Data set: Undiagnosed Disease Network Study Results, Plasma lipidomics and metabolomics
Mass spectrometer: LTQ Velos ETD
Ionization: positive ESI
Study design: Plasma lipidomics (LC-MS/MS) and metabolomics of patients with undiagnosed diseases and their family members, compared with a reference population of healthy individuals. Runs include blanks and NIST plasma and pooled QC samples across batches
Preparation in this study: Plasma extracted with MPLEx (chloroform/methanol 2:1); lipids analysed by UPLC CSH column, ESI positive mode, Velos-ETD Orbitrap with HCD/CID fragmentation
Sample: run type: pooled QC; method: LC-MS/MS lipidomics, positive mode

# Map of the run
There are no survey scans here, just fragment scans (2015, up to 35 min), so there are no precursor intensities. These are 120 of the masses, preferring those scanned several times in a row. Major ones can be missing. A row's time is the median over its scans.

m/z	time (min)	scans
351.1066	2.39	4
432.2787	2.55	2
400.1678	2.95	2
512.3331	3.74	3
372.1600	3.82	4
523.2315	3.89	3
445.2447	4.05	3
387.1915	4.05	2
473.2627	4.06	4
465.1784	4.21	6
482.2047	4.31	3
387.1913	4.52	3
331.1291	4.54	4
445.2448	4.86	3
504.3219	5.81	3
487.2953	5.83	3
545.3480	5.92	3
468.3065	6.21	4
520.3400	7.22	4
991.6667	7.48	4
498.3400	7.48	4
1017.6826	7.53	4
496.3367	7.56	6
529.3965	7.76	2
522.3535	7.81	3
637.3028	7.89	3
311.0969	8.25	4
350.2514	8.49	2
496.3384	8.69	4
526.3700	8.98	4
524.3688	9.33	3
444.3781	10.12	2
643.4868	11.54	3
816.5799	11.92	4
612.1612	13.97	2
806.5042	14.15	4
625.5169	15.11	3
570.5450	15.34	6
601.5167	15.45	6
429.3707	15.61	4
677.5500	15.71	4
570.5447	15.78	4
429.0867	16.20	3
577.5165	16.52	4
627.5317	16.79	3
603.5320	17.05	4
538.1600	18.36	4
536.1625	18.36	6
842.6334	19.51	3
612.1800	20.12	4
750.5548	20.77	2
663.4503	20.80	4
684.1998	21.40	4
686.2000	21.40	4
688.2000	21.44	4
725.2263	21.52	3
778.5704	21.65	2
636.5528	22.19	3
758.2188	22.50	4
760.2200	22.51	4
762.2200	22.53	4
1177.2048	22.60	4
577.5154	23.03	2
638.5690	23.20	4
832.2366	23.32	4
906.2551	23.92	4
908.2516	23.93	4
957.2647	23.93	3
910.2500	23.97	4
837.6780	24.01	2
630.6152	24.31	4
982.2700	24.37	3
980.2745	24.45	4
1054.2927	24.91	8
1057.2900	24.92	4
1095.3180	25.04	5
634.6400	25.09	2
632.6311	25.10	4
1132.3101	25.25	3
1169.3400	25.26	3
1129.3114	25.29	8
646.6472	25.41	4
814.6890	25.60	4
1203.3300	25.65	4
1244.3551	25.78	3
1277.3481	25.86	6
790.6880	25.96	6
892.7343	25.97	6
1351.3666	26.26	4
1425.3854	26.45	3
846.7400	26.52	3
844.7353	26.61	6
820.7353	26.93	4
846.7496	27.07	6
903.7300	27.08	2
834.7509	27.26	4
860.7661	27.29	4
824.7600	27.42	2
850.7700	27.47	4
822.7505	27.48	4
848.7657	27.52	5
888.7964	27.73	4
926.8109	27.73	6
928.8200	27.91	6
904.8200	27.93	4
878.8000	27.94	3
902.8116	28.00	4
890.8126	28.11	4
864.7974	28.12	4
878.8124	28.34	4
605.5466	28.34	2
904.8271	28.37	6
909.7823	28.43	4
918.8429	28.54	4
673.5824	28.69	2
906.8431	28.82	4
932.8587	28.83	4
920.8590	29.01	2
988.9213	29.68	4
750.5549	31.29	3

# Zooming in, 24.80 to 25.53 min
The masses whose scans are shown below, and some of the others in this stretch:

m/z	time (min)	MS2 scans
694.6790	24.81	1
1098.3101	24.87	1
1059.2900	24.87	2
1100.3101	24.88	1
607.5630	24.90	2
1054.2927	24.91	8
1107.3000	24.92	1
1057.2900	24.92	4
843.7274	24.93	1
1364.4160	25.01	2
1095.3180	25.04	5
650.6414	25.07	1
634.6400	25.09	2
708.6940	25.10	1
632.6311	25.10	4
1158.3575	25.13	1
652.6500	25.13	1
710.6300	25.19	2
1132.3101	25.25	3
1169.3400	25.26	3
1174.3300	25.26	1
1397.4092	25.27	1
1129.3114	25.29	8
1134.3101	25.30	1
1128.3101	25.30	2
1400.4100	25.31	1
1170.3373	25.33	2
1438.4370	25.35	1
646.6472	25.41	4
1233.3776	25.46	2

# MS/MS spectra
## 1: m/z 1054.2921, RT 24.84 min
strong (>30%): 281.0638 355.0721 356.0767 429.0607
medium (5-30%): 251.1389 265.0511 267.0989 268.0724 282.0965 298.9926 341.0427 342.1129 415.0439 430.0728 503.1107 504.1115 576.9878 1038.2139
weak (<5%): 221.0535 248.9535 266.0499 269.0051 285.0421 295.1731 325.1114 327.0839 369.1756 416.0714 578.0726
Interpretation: Likely siloxane background ion. This scan alone may not settle the call.

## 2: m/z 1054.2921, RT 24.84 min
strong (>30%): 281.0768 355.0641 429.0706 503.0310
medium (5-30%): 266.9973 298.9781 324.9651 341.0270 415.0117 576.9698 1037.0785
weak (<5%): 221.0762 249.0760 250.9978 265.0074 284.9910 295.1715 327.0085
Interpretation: Likely siloxane background ion. This scan alone may not settle the call.

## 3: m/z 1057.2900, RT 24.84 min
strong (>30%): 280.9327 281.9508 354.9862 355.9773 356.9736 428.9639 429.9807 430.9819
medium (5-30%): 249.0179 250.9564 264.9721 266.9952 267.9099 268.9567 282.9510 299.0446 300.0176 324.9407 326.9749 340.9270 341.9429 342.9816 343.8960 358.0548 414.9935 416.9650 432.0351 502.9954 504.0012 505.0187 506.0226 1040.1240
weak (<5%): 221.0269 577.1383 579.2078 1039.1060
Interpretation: Likely siloxane background ion. This scan alone may not settle the call.

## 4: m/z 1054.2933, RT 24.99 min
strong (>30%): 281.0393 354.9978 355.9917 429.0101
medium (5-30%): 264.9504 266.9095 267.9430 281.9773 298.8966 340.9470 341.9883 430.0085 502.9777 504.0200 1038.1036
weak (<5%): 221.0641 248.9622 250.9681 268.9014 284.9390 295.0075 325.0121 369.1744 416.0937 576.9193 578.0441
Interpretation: Likely siloxane background ion. This scan alone may not settle the call.

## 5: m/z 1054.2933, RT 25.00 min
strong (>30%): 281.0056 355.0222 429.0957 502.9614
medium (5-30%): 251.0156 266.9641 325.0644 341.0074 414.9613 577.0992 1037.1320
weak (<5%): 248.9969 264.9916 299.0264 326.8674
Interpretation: Likely siloxane background ion. This scan alone may not settle the call.

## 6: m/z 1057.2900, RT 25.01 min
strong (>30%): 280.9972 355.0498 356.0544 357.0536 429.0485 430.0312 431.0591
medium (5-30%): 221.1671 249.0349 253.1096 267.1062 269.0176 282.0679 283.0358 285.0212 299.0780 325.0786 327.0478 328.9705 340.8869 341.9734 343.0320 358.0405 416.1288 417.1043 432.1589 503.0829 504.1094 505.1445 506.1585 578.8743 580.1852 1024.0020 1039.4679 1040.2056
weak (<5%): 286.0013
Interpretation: Likely siloxane background ion. This scan alone may not settle the call.

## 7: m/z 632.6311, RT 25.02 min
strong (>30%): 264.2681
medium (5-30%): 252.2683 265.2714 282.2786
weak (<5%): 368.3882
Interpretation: Cer 18:1;O2/24:0, C42H83NO3, [M+H-H2O]+; ceramide by its class-specific fragments.
Peaks: 252.2683: C17H34N+; 264.2681: C18H34N+; 282.2786: C18H36NO+

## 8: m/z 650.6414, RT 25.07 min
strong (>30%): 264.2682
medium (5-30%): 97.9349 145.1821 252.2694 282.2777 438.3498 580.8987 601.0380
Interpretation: Fragments are those of a ceramide. Mass fits Cer 18:1;O2/24:0, C42H83NO3, as [M+H]+. Double-bond positions are not determined.
Peaks: 264.2682: C18H34N+; 282.2777: C18H36NO+

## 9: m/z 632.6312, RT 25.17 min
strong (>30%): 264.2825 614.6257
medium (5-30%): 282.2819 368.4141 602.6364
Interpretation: Ion formula C42H82NO2+; adduct and structure open. This scan alone may not settle the call.

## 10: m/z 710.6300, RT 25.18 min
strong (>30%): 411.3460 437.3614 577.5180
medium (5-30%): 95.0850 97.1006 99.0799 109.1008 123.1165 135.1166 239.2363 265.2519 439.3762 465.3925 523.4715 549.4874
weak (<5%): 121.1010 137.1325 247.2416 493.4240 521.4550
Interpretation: C43H84NO6+; most likely C43H80O6 as [M+NH4]+. No structure assigned. Class: Glycerolipids.
Peaks: 95.0850: C7H11+; 97.1006: C7H13+; 99.0799: C6H11O+; 109.1008: C8H13+; 121.1010: C9H13+; 123.1165: C9H15+; 135.1166: C10H15+; 239.2363: C16H31O+; 265.2519: C18H33O+; 411.3460: C25H47O4+; 437.3614: C27H49O4+; 439.3762: C27H51O4+; 465.3925: C29H53O4+; 493.4240: C31H57O4+; 523.4715: C33H63O4+; 549.4874: C35H65O4+; 577.5180: C37H69O4+

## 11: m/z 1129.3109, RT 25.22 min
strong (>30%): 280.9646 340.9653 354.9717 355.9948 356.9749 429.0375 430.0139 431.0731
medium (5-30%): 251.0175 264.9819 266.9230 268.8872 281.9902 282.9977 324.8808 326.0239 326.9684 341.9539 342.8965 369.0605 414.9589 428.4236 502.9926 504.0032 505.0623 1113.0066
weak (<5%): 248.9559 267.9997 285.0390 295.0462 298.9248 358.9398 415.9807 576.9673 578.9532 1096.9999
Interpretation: Likely siloxane background ion. This scan alone may not settle the call.

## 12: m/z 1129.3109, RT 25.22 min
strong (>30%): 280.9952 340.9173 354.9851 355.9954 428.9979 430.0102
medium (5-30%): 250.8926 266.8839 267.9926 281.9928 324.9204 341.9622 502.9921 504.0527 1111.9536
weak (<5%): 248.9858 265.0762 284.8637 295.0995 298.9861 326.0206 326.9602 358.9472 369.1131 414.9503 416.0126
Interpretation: Likely siloxane background ion. This scan alone may not settle the call.

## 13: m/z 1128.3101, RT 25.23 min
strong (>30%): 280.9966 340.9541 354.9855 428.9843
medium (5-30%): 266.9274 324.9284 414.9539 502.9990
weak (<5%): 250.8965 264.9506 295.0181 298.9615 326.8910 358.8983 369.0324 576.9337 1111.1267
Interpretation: Likely siloxane background ion. This scan alone may not settle the call.

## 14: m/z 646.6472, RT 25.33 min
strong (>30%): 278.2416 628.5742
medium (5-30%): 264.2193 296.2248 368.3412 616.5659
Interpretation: Ion formula C43H84NO2+; adduct and structure open. This scan alone may not settle the call. Some main peaks are unassigned, so the spectrum may be mixed.

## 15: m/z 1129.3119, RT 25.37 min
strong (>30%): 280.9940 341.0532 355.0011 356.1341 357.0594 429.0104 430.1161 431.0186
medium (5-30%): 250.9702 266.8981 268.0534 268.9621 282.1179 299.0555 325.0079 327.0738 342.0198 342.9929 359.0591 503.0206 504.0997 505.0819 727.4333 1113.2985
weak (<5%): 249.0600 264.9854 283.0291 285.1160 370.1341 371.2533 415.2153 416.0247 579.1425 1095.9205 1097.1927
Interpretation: Likely siloxane background ion. This scan alone may not settle the call.

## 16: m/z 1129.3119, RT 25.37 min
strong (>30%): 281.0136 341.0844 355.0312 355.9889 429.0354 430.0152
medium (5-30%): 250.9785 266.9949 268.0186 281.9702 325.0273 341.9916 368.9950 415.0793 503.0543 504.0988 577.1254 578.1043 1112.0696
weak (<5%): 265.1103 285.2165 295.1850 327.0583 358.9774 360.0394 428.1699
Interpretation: Likely siloxane background ion. This scan alone may not settle the call.

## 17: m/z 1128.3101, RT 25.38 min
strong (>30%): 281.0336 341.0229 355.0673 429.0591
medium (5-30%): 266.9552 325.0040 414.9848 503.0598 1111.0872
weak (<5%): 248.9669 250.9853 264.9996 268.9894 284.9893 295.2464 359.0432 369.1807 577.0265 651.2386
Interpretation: Likely siloxane background ion. This scan alone may not settle the call.

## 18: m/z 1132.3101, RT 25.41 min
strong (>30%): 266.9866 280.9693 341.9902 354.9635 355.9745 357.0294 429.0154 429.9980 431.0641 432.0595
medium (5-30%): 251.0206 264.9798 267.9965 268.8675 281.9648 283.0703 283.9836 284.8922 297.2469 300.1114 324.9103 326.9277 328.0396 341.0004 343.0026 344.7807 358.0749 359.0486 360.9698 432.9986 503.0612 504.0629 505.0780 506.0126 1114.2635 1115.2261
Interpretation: Likely siloxane background ion. This scan alone may not settle the call.

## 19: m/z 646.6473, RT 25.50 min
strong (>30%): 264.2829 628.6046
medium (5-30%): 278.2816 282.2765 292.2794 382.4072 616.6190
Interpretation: Ion formula C43H84NO2+; adduct and structure open. This scan alone may not settle the call.

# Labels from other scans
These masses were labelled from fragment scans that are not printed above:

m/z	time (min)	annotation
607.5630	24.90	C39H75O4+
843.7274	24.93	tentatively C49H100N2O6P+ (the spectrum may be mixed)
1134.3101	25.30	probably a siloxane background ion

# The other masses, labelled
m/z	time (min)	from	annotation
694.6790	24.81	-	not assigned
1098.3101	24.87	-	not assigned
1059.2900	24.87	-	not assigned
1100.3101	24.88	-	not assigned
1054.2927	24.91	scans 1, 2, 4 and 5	probably a siloxane background ion
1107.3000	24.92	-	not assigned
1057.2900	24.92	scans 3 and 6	probably a siloxane background ion
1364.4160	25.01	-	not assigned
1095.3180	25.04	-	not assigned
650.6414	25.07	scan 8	Cer 18:1;O2/24:0, C42H83NO3 [M+H]+
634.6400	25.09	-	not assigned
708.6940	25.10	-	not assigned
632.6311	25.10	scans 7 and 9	Cer 18:1;O2/24:0, C42H83NO3 [M+H-H2O]+
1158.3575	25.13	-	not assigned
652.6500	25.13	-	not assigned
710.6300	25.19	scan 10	probably C43H80O6 [M+NH4]+
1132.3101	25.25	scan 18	probably a siloxane background ion
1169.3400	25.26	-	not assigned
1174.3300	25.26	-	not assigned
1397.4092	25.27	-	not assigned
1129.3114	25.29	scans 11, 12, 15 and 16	probably a siloxane background ion
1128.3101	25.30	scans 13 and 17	probably a siloxane background ion
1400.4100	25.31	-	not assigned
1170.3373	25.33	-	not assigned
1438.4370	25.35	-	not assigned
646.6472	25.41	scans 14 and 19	probably C43H84NO2+ (the spectrum may be mixed)
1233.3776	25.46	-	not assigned